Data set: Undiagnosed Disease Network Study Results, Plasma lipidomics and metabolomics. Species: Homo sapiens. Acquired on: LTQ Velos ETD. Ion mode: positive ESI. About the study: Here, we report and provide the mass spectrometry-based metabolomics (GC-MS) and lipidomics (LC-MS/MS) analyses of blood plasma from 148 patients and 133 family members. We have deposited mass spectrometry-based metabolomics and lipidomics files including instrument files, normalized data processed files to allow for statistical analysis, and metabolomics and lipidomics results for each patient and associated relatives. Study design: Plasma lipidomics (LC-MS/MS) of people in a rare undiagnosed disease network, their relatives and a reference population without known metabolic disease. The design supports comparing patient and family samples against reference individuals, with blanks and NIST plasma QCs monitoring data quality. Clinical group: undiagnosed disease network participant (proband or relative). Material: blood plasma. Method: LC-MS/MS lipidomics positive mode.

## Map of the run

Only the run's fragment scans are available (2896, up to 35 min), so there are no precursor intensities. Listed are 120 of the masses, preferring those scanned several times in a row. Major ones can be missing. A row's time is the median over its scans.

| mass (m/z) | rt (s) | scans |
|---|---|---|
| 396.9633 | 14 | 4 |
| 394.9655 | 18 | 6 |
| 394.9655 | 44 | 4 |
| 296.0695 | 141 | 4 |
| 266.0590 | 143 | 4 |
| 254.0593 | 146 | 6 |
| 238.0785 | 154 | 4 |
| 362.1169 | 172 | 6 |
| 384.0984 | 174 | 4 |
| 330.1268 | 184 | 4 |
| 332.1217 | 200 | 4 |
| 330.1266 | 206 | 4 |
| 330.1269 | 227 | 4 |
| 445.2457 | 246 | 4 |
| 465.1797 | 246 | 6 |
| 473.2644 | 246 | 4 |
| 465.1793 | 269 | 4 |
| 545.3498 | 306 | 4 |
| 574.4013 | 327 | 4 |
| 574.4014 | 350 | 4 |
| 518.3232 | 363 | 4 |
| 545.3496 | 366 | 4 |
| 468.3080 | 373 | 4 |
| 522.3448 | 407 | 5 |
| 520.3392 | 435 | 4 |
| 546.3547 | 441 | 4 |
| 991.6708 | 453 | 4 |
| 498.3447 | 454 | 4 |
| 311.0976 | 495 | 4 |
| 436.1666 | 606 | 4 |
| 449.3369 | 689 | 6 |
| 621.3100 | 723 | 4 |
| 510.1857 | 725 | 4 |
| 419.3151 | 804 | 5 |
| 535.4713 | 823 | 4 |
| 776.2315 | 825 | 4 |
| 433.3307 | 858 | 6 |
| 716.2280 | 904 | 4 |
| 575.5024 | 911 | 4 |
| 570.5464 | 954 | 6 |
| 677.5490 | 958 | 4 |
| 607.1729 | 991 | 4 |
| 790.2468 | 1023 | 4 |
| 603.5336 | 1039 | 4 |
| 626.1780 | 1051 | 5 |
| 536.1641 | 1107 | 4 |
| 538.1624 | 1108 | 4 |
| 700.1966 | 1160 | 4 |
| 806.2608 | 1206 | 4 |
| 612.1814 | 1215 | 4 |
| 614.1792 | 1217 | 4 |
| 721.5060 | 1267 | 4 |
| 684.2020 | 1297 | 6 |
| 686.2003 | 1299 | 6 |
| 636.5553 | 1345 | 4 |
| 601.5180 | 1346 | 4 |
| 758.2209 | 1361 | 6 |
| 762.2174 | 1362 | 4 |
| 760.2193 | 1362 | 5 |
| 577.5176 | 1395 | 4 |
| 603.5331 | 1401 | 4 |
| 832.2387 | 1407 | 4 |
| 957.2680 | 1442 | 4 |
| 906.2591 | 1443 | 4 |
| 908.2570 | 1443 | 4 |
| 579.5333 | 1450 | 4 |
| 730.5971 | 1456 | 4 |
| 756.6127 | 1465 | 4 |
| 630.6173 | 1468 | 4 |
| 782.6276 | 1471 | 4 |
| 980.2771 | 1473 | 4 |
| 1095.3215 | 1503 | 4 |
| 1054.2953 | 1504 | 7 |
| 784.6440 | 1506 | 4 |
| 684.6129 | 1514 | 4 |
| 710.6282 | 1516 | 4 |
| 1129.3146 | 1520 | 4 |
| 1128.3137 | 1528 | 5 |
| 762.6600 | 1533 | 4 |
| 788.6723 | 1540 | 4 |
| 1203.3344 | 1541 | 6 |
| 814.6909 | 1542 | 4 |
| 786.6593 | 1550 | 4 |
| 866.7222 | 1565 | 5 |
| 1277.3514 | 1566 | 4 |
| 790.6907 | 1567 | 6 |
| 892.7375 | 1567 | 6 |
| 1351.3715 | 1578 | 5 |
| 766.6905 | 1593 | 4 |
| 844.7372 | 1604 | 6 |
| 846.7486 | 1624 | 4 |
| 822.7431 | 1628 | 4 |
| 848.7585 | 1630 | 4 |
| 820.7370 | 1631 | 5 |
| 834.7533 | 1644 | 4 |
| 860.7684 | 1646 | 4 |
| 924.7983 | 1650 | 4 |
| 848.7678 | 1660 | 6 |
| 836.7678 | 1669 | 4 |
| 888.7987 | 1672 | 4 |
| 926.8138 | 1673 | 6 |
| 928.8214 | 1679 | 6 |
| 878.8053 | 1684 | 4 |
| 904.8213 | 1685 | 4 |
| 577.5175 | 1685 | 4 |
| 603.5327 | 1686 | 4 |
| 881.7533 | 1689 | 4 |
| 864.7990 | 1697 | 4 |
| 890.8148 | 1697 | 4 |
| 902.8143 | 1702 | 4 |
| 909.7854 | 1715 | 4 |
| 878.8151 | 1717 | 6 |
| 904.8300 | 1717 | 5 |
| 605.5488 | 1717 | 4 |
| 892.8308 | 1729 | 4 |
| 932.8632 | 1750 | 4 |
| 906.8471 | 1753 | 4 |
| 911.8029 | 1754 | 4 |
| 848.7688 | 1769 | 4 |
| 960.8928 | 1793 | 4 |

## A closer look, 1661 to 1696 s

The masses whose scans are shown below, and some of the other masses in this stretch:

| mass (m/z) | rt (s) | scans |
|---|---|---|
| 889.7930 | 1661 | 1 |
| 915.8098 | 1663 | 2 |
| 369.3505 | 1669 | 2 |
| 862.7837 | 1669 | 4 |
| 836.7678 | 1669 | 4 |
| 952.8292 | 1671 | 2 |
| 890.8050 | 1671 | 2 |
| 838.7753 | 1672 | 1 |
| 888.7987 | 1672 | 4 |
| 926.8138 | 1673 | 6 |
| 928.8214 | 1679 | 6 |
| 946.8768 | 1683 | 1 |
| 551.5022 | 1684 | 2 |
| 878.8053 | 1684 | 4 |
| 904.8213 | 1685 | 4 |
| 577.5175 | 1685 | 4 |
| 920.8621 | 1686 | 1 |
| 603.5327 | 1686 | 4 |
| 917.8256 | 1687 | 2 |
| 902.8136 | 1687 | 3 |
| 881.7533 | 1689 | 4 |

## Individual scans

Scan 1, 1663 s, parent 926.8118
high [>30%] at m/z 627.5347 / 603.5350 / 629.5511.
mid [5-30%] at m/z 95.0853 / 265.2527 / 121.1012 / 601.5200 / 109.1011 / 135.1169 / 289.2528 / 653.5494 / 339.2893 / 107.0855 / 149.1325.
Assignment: Level 3: TG 56:5 | C59H104O6 | [M+NH4]+. Sum composition; the individual chains are not resolved.
Peak formulas, by exact mass: m/z 95.0853 C7H11+ | m/z 107.0855 C8H11+ | m/z 109.1011 C8H13+ | m/z 121.1012 C9H13+ | m/z 135.1169 C10H15+ | m/z 149.1325 C11H17+ | m/z 265.2527 C18H33O+ | m/z 289.2528 C20H33O+ | m/z 339.2893 C21H39O3+ | m/z 601.5200 C39H69O4+ | m/z 603.5350 C39H71O4+ | m/z 627.5347 C41H71O4+ | m/z 629.5511 C41H73O4+ | m/z 653.5494 C43H73O4+

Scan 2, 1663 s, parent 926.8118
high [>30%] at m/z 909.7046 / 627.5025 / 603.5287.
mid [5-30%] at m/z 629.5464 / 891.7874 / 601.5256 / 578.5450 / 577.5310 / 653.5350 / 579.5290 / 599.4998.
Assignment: Tentative composition C59H108NO6+. This scan alone may not settle the call.

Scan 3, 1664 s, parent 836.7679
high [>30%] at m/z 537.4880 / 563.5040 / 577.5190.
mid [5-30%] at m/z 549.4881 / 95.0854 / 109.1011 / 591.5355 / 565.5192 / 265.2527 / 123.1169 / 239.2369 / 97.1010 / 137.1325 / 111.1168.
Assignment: [M+NH4]+ of TG 49:1, C52H98O6 (rule-based lipid annotation).
Peak formulas, by exact mass: m/z 95.0854 C7H11+ | m/z 97.1010 C7H13+ | m/z 109.1011 C8H13+ | m/z 111.1168 C8H15+ | m/z 123.1169 C9H15+ | m/z 137.1325 C10H17+ | m/z 239.2369 C16H31O+ | m/z 265.2527 C18H33O+ | m/z 537.4880 C34H65O4+ | m/z 549.4881 C35H65O4+ | m/z 563.5040 C36H67O4+ | m/z 565.5192 C36H69O4+ | m/z 577.5190 C37H69O4+ | m/z 591.5355 C38H71O4+

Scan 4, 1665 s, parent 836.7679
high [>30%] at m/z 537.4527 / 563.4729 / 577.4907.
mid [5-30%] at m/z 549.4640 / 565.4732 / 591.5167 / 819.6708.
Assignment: Tentative composition C52H102NO6+.

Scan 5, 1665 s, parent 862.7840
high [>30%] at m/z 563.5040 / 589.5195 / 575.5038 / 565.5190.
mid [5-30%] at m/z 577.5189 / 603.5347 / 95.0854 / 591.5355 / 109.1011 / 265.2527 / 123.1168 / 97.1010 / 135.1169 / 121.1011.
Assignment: [M+NH4]+ of TG 51:2, C54H100O6 (rule-based lipid annotation).
Peak formulas, by exact mass: m/z 95.0854 C7H11+ | m/z 97.1010 C7H13+ | m/z 109.1011 C8H13+ | m/z 121.1011 C9H13+ | m/z 123.1168 C9H15+ | m/z 135.1169 C10H15+ | m/z 265.2527 C18H33O+ | m/z 563.5040 C36H67O4+ | m/z 565.5190 C36H69O4+ | m/z 575.5038 C37H67O4+ | m/z 577.5189 C37H69O4+ | m/z 589.5195 C38H69O4+ | m/z 591.5355 C38H71O4+ | m/z 603.5347 C39H71O4+

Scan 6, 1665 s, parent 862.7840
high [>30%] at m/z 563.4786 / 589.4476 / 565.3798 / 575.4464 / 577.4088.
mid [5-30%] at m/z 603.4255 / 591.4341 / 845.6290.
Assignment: Ion formula C54H104NO6+; adduct and structure open. This scan alone may not settle the call. Much of the strong signal is not assigned to this ion.

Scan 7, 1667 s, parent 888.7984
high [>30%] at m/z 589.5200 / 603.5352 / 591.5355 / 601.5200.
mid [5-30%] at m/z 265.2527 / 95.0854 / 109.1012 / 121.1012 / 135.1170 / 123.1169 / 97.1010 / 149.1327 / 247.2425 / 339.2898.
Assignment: triacylglycerol; TG 53:3; C56H102O6; [M+NH4]+.
Peak formulas, by exact mass: m/z 95.0854 C7H11+ | m/z 97.1010 C7H13+ | m/z 109.1012 C8H13+ | m/z 121.1012 C9H13+ | m/z 123.1169 C9H15+ | m/z 135.1170 C10H15+ | m/z 149.1327 C11H17+ | m/z 247.2425 C18H31+ | m/z 265.2527 C18H33O+ | m/z 339.2898 C21H39O3+ | m/z 589.5200 C38H69O4+ | m/z 591.5355 C38H71O4+ | m/z 601.5200 C39H69O4+ | m/z 603.5352 C39H71O4+

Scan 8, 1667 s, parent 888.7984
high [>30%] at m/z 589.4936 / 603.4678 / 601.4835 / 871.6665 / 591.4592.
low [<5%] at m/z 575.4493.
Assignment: Tentative composition C56H106NO6+. Much of the strong signal is not assigned to this ion.

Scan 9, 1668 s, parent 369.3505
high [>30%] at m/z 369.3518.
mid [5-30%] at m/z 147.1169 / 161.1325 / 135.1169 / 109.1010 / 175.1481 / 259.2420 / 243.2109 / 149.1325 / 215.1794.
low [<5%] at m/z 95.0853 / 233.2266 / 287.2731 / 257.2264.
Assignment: Ion formula C27H45+; adduct and structure open. Class: Steroids and steroid derivatives.
Peak formulas, by exact mass: m/z 95.0853 C7H11+ | m/z 109.1010 C8H13+ | m/z 135.1169 C10H15+ | m/z 147.1169 C11H15+ | m/z 149.1325 C11H17+ | m/z 161.1325 C12H17+ | m/z 175.1481 C13H19+ | m/z 215.1794 C16H23+ | m/z 233.2266 C17H29+ | m/z 243.2109 C18H27+ | m/z 257.2264 C19H29+ | m/z 259.2420 C19H31+ | m/z 287.2731 C21H35+ loss of C6H10 | m/z 369.3518 C27H45+ (precursor)

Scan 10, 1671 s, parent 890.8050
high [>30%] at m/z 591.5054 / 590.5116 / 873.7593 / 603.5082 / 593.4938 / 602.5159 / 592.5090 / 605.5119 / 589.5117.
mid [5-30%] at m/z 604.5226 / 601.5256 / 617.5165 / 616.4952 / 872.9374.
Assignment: Tentative composition C56H106NO6+. The selected precursor is its M+2 isotope peak.

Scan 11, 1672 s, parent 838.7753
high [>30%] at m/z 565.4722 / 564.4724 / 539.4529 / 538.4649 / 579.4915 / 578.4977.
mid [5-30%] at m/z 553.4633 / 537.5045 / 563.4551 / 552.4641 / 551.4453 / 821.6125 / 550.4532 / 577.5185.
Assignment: Tentative composition C52H102NO6+. The selected precursor is its M+2 isotope peak.

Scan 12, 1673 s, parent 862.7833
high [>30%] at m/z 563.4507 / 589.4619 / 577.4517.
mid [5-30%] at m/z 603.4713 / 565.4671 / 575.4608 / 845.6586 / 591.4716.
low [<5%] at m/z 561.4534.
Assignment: Ion formula C54H104NO6+; adduct and structure open. This scan alone may not settle the call. Much of the strong signal is not assigned to this ion.

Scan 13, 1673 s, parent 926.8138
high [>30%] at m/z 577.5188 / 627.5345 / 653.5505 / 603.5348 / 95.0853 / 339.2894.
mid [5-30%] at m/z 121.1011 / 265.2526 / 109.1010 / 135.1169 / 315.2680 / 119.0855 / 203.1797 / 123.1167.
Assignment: [M+NH4]+ of TG 56:5, C59H104O6 (rule-based lipid annotation).
Peak formulas, by exact mass: m/z 95.0853 C7H11+ | m/z 109.1010 C8H13+ | m/z 119.0855 C9H11+ | m/z 121.1011 C9H13+ | m/z 123.1167 C9H15+ | m/z 135.1169 C10H15+ | m/z 203.1797 C15H23+ | m/z 265.2526 C18H33O+ | m/z 315.2680 C22H35O+ | m/z 339.2894 C21H39O3+ | m/z 577.5188 C37H69O4+ | m/z 603.5348 C39H71O4+ | m/z 627.5345 C41H71O4+ | m/z 653.5505 C43H73O4+

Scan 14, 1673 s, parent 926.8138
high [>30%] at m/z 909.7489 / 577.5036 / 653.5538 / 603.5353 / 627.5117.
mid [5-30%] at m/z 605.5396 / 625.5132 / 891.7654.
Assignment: Lipid: TG 56:5 (C59H104O6, [M+NH4]+).
Peak formulas, by exact mass: m/z 603.5353 C39H71O4+

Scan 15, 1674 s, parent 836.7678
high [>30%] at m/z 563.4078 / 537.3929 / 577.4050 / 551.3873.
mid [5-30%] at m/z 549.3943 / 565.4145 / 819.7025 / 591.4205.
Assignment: Ion formula C52H102NO6+; adduct and structure open. This scan alone may not settle the call. Much of the strong signal is not assigned to this ion.

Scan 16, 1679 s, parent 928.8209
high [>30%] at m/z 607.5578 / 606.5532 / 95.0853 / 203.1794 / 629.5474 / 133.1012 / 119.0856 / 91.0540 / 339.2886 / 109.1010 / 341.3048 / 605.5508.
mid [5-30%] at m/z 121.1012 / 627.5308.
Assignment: Ion formula C59H108NO6+; adduct and structure open. Class: Glycerolipids. The selected precursor is its M+2 isotope peak.

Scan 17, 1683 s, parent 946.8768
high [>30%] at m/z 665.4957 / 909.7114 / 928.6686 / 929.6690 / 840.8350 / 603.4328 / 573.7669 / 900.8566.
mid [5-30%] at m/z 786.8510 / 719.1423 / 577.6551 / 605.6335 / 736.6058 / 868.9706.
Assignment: Tentative composition C60H116NO6+. Much of the strong signal is not assigned to this ion.

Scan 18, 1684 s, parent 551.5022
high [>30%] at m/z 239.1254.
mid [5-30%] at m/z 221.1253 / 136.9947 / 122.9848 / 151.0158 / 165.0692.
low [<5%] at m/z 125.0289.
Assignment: Ion formula C35H67O4+; adduct and structure open. This scan alone may not settle the call.

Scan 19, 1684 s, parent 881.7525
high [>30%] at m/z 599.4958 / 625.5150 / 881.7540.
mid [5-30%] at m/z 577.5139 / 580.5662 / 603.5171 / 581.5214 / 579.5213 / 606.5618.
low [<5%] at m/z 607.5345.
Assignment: Tentative composition C55H102NaO6+. Another ion of the same compound would help confirm this.

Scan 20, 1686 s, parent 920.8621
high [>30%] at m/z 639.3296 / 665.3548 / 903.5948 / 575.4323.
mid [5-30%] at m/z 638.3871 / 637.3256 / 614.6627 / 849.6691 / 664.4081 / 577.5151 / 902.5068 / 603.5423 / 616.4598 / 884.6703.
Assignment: Tentative composition C58H114NO6+. Much of the strong signal is not assigned to this ion.

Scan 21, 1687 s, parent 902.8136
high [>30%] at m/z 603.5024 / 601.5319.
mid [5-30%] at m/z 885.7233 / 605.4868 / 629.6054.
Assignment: Tentative composition C57H108NO6+.

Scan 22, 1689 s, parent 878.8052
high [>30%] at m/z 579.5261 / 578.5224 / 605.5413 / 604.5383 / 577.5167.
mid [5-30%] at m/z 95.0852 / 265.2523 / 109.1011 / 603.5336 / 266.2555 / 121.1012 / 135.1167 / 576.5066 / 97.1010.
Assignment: Tentative composition C55H106NO6+. The selected precursor is its M+2 isotope peak.

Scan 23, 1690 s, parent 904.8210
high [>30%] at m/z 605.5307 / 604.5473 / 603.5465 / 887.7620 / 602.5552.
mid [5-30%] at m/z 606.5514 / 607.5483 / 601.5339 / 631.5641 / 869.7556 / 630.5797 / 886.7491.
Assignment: Ion formula C57H108NO6+; adduct and structure open. The selected precursor is its M+2 isotope peak.

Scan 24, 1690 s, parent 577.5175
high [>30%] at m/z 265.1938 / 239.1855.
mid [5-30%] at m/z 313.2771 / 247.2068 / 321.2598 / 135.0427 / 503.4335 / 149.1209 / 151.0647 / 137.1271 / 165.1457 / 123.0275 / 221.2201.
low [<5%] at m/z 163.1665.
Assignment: Tentative composition C37H69O4+. This scan alone may not settle the call.

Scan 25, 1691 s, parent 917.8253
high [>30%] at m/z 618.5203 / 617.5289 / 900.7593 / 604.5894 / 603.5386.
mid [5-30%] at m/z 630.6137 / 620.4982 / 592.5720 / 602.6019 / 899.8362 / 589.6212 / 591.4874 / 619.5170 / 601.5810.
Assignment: Tentative composition C57H109N2O6+. Another ion of the same compound would help confirm this.

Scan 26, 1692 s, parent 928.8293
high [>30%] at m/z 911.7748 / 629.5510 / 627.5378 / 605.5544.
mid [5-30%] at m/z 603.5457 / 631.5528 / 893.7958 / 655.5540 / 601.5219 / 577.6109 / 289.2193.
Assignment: Ion formula C59H110NO6+; adduct and structure open.

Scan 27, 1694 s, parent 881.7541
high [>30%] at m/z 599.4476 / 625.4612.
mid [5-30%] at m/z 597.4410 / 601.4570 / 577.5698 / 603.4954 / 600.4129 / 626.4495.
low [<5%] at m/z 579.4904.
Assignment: Ion formula C55H102NaO6+; adduct and structure open. This scan alone may not settle the call. Much of the strong signal is not assigned to this ion.

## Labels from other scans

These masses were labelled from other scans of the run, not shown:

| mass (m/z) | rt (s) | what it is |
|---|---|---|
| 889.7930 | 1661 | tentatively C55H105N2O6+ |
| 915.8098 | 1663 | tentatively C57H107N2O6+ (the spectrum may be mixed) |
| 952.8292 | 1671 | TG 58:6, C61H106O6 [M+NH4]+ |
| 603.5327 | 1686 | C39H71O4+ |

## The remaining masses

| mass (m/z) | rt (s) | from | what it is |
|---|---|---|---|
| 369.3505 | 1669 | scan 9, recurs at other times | C27H45+ (perhaps background, or a peak's tail) |
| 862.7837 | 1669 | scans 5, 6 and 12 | TG 51:2, C54H100O6 [M+NH4]+ |
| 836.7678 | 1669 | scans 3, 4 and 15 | TG 49:1, C52H98O6 [M+NH4]+ |
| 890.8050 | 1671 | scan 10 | perhaps an isotope peak of C56H106NO6+ |
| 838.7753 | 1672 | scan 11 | perhaps an isotope peak of C52H102NO6+ |
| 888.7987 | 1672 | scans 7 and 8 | TG 53:3, C56H102O6 [M+NH4]+ |
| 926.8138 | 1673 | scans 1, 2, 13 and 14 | TG 56:5, C59H104O6 [M+NH4]+ |
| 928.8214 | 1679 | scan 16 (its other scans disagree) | perhaps an isotope peak of C59H108NO6+ |
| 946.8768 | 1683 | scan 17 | tentatively C60H116NO6+ (the spectrum may be mixed) |
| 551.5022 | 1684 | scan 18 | probably C35H67O4+ |
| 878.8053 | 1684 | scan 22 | perhaps an isotope peak of C55H106NO6+ |
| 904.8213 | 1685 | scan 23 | perhaps an isotope peak of C57H108NO6+ |
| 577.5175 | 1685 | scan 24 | tentatively C37H69O4+ |
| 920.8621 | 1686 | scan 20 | tentatively C58H114NO6+ (the spectrum may be mixed) |
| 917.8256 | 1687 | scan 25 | tentatively C57H109N2O6+ |
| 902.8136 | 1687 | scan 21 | tentatively C57H108NO6+ |
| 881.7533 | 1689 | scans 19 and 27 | tentatively C55H102NaO6+ |